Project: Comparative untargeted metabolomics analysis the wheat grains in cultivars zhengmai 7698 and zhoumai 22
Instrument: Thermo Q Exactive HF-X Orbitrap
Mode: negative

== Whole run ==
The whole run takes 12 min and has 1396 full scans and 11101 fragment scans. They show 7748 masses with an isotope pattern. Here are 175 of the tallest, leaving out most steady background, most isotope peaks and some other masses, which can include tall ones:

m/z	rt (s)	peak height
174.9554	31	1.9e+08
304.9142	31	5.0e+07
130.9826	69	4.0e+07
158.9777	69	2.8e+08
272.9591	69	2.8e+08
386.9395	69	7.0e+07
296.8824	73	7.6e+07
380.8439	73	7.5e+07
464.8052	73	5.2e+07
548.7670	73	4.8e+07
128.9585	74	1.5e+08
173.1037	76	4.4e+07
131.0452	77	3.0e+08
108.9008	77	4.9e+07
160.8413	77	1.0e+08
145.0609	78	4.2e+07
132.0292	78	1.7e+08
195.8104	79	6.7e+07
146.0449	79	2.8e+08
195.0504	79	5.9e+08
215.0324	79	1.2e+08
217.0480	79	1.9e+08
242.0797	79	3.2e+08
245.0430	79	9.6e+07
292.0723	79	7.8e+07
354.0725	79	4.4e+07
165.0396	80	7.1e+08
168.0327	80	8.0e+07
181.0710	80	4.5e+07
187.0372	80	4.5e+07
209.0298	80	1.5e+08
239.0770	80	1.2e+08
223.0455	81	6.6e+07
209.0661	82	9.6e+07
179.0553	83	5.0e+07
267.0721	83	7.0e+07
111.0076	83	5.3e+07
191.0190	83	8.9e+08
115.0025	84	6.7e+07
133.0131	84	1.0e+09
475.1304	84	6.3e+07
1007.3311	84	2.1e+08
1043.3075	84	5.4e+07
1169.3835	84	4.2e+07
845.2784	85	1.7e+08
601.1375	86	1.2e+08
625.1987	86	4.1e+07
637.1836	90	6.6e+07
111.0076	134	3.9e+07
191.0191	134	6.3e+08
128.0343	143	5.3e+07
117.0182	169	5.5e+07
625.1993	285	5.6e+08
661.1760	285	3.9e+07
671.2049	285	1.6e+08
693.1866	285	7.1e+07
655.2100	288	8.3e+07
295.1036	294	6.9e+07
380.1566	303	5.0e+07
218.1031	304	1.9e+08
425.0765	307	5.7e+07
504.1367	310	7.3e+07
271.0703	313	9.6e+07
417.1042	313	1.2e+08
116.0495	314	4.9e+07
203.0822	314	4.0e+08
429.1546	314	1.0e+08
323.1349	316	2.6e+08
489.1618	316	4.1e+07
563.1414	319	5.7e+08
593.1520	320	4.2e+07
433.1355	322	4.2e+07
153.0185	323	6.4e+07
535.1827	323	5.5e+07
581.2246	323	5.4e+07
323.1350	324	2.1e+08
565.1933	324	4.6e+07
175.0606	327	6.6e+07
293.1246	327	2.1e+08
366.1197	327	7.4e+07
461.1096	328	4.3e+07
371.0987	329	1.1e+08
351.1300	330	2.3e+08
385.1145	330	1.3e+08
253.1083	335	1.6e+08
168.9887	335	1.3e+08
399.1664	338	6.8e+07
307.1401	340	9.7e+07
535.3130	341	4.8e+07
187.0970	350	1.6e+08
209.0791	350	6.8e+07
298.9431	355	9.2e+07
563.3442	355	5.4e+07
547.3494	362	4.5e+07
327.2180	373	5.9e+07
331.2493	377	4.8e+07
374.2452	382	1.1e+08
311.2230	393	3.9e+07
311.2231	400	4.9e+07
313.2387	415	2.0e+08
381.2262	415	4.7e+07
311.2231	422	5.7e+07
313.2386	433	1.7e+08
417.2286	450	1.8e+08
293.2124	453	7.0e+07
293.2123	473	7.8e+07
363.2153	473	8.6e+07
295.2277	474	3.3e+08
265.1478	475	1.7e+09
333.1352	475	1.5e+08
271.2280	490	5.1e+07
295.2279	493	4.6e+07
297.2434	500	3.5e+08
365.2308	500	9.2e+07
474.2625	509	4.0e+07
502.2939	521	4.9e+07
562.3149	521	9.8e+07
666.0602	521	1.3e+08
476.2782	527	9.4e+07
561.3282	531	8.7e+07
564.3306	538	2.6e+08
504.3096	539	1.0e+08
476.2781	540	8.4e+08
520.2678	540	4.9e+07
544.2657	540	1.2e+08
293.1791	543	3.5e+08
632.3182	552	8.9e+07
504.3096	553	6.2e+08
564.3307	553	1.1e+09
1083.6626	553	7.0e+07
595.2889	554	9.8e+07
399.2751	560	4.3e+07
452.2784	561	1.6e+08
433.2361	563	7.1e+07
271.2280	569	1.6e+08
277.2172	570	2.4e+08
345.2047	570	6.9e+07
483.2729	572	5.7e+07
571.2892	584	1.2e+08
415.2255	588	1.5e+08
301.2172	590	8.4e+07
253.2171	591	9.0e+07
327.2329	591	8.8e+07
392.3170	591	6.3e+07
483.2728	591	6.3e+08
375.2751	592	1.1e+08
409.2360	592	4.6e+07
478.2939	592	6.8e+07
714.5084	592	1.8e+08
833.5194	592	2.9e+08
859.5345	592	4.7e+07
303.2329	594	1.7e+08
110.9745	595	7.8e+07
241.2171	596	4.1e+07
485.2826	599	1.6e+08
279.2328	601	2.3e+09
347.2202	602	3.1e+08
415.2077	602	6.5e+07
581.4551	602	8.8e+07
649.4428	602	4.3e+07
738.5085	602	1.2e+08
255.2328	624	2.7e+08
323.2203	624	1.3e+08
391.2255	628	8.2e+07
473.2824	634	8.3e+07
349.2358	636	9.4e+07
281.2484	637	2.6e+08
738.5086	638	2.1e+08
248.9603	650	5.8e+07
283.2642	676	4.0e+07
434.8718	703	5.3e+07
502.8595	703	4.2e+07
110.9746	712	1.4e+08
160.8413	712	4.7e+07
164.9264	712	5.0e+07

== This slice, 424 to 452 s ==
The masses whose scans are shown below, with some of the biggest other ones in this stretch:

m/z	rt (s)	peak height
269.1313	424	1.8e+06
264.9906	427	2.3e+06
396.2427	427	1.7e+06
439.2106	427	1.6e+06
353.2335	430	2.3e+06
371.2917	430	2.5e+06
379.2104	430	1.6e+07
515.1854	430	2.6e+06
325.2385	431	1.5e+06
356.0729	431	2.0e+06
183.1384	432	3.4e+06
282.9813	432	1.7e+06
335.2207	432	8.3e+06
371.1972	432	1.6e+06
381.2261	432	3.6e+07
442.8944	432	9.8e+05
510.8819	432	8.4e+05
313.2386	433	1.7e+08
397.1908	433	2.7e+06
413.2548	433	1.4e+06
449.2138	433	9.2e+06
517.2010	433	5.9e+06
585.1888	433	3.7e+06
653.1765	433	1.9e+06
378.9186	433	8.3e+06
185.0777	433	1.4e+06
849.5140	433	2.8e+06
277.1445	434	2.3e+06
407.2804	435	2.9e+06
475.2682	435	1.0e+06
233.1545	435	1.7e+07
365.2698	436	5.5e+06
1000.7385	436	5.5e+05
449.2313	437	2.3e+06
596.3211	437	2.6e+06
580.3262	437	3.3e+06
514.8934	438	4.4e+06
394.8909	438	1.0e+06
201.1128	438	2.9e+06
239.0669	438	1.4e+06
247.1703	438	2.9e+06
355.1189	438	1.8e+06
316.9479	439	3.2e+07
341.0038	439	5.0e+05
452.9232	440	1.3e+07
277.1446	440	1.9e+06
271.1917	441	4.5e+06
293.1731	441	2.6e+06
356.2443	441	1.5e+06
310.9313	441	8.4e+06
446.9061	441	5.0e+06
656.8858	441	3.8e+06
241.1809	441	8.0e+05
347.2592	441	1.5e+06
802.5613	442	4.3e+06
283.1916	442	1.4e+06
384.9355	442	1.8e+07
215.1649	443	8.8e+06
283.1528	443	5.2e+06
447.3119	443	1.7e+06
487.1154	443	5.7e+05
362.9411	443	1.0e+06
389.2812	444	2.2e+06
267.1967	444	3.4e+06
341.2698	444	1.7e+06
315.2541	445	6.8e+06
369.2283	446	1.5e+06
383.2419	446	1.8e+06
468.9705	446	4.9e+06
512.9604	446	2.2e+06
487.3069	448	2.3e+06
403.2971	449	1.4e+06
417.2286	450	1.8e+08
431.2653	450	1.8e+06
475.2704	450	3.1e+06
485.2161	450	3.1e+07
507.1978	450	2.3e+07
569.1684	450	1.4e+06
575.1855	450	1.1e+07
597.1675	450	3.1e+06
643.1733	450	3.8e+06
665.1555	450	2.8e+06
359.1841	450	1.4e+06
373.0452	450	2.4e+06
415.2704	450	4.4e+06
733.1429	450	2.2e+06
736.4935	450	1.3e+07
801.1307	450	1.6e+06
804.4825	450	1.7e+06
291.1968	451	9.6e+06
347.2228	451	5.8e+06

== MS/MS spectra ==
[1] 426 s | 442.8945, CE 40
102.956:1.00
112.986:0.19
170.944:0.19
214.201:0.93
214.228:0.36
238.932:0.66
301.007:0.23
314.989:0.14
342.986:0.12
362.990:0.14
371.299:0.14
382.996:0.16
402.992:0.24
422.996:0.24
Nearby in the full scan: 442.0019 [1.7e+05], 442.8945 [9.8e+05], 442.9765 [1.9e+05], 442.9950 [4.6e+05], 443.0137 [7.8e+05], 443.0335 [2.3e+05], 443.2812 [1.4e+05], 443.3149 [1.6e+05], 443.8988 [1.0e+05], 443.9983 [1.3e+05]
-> Likely inorganic or metal-containing ion. A better scan would help confirm this. The spectrum may be mixed.

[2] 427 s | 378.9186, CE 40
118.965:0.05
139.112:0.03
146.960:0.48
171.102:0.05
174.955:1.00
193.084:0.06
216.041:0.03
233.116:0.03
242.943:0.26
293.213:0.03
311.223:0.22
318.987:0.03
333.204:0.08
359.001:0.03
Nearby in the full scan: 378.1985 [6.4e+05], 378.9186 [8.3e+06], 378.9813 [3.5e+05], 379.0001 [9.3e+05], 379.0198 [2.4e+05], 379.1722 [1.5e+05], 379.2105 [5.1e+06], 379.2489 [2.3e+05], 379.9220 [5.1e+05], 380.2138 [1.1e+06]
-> Likely inorganic or metal-containing ion.

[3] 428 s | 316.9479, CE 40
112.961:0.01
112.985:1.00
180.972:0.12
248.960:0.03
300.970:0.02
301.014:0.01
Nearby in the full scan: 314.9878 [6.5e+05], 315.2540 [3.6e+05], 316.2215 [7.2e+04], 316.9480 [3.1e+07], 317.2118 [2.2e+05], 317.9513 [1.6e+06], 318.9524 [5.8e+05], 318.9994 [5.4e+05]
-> Likely salt cluster ion: C5HO6F6Na2-.

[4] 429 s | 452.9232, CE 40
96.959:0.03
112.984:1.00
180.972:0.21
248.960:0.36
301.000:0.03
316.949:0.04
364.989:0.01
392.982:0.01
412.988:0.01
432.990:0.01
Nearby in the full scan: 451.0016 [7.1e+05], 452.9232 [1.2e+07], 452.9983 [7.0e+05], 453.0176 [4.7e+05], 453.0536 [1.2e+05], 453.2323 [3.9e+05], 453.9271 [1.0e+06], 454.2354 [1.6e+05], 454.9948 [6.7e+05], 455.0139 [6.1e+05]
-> Likely inorganic or metal-containing ion.

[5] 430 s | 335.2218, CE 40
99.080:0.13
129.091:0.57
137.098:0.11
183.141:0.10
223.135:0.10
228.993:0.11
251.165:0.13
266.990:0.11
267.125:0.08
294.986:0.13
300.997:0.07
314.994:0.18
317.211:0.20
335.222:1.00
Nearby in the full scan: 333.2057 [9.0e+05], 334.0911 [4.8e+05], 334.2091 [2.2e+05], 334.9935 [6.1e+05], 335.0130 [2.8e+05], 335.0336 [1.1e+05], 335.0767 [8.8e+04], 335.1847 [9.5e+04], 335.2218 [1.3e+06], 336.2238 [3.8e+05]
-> Likely formula C20H32O4 ([M-H]-, ion C20H31O4-).

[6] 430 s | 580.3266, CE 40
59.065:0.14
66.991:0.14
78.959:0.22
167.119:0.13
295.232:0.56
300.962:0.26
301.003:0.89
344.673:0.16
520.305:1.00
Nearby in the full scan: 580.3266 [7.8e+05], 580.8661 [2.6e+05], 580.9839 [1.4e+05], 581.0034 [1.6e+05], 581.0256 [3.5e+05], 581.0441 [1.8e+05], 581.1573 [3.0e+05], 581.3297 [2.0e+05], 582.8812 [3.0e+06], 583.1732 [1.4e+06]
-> Ion formula probably C27H51NO10P-. The spectrum may be mixed.

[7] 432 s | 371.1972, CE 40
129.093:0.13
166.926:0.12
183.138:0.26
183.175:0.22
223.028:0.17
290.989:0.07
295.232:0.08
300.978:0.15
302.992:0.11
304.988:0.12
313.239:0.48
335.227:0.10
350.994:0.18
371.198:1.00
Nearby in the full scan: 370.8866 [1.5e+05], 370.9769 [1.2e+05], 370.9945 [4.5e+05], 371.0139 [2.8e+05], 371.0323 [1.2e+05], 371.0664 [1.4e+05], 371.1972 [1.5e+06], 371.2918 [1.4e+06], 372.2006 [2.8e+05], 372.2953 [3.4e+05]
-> Appears at about the same time as scan 5, and the two masses fit one molecule, C20H32O4, as [M-H]- there and [M+Cl]- here. From this scan alone: No confident match or formula. The spectrum may be mixed.

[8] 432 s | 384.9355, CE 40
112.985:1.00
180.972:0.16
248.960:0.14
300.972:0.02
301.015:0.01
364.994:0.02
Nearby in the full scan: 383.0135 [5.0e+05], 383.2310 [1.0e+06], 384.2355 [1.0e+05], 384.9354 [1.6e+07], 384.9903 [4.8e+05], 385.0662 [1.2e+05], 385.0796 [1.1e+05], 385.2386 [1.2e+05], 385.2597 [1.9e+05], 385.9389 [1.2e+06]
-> Likely salt cluster ion: C6O6F9Na2-.

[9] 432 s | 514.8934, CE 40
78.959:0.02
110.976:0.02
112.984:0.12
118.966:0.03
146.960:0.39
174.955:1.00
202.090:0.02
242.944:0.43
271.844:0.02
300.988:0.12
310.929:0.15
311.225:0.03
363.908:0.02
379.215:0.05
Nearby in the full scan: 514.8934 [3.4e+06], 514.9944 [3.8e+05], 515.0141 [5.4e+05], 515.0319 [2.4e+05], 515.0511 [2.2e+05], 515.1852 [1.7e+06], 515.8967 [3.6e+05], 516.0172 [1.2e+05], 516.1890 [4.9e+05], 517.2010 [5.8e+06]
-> Likely inorganic or metal-containing ion. A better scan would help confirm this.

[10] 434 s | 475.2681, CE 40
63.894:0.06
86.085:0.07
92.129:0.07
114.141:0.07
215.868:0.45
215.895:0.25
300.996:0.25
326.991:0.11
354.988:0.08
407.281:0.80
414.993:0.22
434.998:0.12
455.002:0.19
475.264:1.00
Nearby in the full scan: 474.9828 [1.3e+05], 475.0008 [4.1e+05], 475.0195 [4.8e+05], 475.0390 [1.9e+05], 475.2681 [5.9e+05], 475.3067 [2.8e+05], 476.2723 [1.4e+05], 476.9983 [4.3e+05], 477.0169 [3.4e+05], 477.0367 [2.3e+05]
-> Ion formula probably C25H40NaO7-. This ion alone may not settle the call. The spectrum may be mixed.

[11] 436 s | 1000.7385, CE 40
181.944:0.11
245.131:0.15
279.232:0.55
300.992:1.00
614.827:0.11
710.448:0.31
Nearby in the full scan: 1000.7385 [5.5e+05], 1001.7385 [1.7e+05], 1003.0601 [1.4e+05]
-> Ion formula probably C59H103NO9P-. A better scan would help confirm this.

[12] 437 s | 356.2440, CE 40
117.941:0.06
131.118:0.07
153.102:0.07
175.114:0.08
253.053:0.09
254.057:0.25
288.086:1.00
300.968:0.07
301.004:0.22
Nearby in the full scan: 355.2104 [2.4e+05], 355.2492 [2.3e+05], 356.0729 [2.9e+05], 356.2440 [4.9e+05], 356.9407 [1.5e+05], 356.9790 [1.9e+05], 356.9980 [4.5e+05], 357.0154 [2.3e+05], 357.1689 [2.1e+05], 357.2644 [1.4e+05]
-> Unassigned. The spectrum may be mixed.

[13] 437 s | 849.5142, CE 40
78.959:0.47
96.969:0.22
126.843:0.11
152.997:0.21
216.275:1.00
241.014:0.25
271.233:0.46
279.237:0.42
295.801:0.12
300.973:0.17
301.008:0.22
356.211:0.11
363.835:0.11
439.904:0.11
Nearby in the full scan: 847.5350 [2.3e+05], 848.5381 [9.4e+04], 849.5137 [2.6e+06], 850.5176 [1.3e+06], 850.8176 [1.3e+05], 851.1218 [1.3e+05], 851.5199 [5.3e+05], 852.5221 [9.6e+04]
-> Ion formula probably C43H78O14P-. Some main peaks are unassigned, so the spectrum may be mixed.

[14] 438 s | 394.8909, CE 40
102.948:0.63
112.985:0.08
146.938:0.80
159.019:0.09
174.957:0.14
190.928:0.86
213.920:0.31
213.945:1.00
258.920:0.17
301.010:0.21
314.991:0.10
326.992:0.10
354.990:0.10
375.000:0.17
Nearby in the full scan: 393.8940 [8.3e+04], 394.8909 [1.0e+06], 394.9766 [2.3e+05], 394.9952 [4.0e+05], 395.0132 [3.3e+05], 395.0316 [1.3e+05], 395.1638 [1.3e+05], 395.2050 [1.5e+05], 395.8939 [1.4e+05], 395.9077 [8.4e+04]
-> Likely inorganic or metal-containing ion. The spectrum may be mixed.

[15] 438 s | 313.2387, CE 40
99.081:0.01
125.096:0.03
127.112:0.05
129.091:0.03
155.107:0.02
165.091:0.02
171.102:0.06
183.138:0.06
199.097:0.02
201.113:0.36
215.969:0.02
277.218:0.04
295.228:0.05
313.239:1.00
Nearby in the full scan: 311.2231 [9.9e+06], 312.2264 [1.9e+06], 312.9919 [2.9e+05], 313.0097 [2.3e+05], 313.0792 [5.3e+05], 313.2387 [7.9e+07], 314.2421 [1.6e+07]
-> [M-H]- of FA 18:1;O2, C18H34O4; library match, given at the level the spectrum supports. Only the carbons, unsaturation and extra oxygens of the chain are known.

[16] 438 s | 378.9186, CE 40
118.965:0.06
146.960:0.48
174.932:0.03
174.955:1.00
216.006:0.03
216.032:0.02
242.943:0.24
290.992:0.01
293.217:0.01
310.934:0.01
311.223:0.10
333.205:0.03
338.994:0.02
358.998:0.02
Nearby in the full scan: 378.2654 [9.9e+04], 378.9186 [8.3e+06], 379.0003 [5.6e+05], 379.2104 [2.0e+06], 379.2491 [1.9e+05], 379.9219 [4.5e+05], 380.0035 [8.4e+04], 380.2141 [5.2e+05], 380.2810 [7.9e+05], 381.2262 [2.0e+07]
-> Likely inorganic or metal-containing ion.

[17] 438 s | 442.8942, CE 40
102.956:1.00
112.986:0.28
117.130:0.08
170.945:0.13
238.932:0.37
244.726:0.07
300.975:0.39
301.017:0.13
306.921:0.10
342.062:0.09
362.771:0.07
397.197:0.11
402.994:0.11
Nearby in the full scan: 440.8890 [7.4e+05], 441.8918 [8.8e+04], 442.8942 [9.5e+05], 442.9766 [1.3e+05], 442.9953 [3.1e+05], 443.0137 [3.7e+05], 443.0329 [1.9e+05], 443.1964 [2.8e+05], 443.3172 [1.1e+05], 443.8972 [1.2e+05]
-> Likely inorganic or metal-containing ion. The spectrum may be mixed.

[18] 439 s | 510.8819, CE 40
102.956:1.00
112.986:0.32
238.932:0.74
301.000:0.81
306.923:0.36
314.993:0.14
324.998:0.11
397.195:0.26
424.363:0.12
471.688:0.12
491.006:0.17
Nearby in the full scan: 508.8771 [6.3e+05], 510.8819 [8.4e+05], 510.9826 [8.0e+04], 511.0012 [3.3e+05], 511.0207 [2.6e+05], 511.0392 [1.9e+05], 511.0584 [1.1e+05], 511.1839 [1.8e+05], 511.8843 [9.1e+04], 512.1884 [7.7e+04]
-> Likely inorganic or metal-containing ion. The spectrum may be mixed.

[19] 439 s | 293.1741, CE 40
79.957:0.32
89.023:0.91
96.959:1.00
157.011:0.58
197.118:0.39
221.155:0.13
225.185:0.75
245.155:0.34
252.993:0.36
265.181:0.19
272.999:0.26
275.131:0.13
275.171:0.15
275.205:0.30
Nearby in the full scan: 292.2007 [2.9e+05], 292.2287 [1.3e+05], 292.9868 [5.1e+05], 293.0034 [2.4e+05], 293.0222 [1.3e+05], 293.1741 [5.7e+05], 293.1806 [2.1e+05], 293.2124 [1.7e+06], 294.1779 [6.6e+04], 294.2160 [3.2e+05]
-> Unknown. The spectrum may be mixed.

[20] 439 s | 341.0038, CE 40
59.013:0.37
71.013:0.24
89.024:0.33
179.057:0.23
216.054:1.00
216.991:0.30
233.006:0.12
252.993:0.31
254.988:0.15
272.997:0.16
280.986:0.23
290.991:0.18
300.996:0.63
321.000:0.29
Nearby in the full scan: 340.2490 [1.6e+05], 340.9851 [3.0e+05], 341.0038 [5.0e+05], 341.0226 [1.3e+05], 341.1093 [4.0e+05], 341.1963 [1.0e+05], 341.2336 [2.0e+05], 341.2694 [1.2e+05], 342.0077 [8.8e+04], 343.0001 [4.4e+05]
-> No annotation. The spectrum may be mixed.

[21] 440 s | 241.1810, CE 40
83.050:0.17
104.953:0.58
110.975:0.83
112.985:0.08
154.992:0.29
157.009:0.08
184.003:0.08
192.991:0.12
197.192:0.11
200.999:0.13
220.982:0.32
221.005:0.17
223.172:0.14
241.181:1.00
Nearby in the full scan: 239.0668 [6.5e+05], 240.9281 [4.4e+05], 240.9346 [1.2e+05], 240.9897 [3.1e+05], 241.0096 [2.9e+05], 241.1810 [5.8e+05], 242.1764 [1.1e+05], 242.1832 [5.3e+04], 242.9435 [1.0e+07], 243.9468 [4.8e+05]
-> No annotation. The spectrum may be mixed.

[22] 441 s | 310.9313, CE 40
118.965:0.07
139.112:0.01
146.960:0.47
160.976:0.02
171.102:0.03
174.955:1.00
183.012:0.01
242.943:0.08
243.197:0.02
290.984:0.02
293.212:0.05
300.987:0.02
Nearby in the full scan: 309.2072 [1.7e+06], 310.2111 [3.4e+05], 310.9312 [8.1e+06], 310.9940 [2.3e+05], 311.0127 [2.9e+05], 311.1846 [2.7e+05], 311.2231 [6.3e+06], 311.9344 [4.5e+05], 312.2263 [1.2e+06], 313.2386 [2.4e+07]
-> Likely inorganic or metal-containing ion.

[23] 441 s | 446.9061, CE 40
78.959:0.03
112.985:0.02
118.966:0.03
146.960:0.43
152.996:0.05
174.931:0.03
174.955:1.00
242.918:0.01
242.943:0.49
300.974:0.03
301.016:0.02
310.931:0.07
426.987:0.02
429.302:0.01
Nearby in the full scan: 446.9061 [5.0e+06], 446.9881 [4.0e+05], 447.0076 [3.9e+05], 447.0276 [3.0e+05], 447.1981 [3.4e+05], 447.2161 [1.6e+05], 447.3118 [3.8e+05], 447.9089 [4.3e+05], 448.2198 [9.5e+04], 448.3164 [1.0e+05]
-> Likely inorganic or metal-containing ion.

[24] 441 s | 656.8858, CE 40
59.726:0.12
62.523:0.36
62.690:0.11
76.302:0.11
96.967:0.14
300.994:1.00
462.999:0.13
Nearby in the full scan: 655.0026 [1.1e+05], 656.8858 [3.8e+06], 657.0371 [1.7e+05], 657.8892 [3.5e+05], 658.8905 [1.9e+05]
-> Likely inorganic or metal-containing ion. A better scan would help confirm this.

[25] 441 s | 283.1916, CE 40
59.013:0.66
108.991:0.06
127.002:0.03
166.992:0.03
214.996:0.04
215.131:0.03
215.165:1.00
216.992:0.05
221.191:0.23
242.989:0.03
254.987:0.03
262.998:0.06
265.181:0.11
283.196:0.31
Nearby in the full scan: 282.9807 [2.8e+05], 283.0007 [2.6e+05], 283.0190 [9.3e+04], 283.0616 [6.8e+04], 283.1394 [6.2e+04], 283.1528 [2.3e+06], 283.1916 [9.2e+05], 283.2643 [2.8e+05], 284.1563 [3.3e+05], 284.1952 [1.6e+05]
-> Ion formula probably C16H27O4-. This spectrum alone may not be enough to confirm it. The spectrum may be mixed.

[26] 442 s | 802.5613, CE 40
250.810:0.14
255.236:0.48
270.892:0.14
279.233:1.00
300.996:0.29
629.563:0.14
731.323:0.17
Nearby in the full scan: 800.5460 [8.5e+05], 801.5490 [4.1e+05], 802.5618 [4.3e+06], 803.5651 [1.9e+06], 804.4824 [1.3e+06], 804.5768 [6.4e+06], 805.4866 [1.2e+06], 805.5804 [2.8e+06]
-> The ion is C43H81NO10P-.

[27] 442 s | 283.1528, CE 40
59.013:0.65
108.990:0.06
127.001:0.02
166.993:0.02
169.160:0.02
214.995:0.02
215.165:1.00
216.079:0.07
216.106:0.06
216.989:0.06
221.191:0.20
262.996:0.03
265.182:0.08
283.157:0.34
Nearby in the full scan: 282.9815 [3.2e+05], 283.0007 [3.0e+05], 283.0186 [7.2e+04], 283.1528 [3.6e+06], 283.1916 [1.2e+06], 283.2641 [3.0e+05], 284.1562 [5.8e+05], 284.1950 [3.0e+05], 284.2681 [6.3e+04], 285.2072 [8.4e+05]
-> Ion formula probably C13H24NaO5-. This ion alone may not settle the call.

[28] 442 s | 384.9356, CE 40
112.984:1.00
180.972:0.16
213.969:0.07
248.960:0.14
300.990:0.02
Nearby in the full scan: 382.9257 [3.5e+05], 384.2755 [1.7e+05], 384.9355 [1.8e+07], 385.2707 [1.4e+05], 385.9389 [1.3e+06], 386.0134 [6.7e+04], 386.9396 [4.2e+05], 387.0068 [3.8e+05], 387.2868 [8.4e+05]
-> Likely salt cluster ion: C6O6F9Na2-.

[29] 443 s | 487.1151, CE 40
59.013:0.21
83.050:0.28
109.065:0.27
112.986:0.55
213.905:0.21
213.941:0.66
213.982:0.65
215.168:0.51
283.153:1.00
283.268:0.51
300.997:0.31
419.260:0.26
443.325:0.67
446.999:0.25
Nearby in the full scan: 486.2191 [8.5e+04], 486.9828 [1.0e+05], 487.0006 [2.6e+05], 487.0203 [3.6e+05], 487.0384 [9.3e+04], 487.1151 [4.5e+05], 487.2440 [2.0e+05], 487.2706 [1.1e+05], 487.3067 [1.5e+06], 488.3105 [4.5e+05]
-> No confident match or formula. The spectrum may be mixed.

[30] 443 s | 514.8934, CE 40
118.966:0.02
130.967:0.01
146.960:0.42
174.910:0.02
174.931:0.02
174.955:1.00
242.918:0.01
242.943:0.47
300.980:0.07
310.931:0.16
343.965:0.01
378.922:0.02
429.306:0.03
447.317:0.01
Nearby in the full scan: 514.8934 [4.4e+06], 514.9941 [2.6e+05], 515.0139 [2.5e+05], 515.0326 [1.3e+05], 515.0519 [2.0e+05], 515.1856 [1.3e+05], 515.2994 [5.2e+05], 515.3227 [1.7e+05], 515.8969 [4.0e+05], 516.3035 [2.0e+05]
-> Likely inorganic or metal-containing ion. A better scan would help confirm this.

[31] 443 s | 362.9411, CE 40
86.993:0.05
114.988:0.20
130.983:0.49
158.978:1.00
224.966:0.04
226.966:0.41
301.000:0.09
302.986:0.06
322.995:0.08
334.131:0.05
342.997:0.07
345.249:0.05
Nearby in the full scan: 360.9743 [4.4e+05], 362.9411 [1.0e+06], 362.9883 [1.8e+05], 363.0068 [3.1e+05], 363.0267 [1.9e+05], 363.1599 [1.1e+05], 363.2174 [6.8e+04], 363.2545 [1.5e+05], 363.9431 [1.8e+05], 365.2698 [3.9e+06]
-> Likely inorganic or metal-containing ion.

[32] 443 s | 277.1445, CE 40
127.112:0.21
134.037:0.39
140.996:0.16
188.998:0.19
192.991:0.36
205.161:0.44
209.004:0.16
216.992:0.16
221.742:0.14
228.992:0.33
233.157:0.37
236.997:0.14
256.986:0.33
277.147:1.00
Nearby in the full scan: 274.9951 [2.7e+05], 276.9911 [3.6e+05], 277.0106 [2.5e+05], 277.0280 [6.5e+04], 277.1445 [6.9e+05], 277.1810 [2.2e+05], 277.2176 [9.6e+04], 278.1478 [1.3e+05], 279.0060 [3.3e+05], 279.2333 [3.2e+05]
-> No annotation. The spectrum may be mixed.

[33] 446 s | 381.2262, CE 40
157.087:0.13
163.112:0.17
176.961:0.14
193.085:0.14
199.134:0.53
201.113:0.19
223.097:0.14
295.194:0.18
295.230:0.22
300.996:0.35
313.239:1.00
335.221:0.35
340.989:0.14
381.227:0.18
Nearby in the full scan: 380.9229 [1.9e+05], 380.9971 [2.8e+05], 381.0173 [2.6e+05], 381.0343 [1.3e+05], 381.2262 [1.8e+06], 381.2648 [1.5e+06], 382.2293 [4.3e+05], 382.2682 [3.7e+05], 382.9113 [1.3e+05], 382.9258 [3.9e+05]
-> Comes out with scan 15, and the two masses fit one molecule, C18H34O4, as [M-H]- there and [M-H+HCOONa]- here. That would make the ion C19H34NaO6-.

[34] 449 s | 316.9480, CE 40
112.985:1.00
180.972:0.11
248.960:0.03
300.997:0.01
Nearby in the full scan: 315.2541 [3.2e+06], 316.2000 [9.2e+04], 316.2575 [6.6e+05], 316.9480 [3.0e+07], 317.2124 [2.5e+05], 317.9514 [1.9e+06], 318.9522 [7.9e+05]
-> Likely salt cluster ion: C5HO6F6Na2-.

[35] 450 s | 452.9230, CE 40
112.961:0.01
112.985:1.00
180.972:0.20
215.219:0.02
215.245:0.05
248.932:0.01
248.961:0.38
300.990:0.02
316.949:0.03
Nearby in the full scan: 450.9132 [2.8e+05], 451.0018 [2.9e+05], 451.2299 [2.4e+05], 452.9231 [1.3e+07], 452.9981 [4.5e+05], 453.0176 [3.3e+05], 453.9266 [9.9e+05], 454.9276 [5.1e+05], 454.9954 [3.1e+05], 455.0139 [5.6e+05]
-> Likely inorganic or metal-containing ion.

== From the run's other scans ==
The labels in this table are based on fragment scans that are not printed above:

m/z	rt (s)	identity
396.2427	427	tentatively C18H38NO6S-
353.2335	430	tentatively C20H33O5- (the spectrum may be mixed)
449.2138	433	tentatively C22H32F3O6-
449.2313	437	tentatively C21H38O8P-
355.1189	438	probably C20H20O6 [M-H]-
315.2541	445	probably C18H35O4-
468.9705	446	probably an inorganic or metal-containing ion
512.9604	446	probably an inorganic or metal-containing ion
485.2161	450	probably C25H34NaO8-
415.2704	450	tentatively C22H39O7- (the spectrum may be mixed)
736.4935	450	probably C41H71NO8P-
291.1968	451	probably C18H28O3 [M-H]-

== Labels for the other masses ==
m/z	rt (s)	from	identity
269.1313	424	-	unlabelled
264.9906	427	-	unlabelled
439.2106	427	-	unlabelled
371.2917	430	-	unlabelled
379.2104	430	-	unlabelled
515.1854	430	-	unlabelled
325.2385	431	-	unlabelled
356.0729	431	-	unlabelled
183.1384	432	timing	probably an in-source fragment of the molecule that gives 313.2386 (putatively FA 18:1;O2)
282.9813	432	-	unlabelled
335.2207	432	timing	probably [M+Na-2H]- of the molecule that gives 313.2386 (putatively FA 18:1;O2)
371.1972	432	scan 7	unlabelled
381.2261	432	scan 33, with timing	probably [M-H+HCOONa]- of the molecule that gives 313.2386 (putatively FA 18:1;O2)
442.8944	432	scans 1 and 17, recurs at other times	probably an inorganic or metal-containing ion (perhaps background, or a peak's tail)
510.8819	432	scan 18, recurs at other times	probably an inorganic or metal-containing ion (perhaps background, or a peak's tail)
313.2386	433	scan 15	putatively FA 18:1;O2, C18H34O4 [M-H]-
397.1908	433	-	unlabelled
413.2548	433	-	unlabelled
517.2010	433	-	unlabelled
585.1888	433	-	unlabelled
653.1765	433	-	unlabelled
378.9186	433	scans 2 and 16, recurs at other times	probably an inorganic or metal-containing ion (perhaps background, or a peak's tail)
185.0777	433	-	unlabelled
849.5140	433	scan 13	tentatively C43H78O14P- (the spectrum may be mixed)
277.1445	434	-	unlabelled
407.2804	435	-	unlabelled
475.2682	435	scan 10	tentatively C25H40NaO7- (the spectrum may be mixed)
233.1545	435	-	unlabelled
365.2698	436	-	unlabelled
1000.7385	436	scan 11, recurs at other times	tentatively C59H103NO9P- (perhaps background, or a peak's tail)
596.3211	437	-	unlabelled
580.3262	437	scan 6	tentatively C27H51NO10P- (the spectrum may be mixed)
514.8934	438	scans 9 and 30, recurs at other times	probably an inorganic or metal-containing ion (perhaps background, or a peak's tail)
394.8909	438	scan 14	probably an inorganic or metal-containing ion
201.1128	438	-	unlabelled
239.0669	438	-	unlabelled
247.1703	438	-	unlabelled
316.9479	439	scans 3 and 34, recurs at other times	probably a salt cluster ion (perhaps background, or a peak's tail)
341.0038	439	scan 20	unlabelled
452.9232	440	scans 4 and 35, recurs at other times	probably an inorganic or metal-containing ion (perhaps background, or a peak's tail)
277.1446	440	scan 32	unlabelled
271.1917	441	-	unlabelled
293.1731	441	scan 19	unlabelled
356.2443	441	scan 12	unlabelled
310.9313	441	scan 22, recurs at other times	probably an inorganic or metal-containing ion (perhaps background, or a peak's tail)
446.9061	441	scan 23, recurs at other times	probably an inorganic or metal-containing ion (perhaps background, or a peak's tail)
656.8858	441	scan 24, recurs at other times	probably an inorganic or metal-containing ion (perhaps background, or a peak's tail)
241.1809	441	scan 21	unlabelled
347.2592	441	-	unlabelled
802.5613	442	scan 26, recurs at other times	probably C43H81NO10P- (perhaps background, or a peak's tail)
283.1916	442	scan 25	tentatively C16H27O4- (the spectrum may be mixed)
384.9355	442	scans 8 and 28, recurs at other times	probably a salt cluster ion (perhaps background, or a peak's tail)
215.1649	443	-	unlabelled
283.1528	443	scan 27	tentatively C13H24NaO5-
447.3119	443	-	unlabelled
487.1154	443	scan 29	unlabelled
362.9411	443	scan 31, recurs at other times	probably an inorganic or metal-containing ion (perhaps background, or a peak's tail)
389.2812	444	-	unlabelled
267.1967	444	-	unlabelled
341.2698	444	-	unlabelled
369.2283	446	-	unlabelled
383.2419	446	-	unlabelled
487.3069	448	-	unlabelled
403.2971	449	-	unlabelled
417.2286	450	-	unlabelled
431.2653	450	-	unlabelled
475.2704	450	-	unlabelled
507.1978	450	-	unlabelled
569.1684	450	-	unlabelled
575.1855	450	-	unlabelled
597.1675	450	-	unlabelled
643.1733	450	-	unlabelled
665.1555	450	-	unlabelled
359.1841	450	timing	probably [M-H+HCOONa]- of the molecule that gives 291.1968 (C18H28O3)
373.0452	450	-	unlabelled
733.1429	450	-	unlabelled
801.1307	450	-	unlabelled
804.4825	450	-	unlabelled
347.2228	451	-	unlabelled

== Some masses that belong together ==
- At 433 s, 4 masses probably come from one molecule, putatively FA 18:1;O2 (C18H34O4): 313.2386 [M-H]-, 335.2207 [M+Na-2H]-, 381.2261 [M-H+HCOONa]- and 183.1384 fragment.
- At 451 s, 2 masses probably come from one molecule, C18H28O3: 291.1968 [M-H]- and 359.1841 [M-H+HCOONa]-.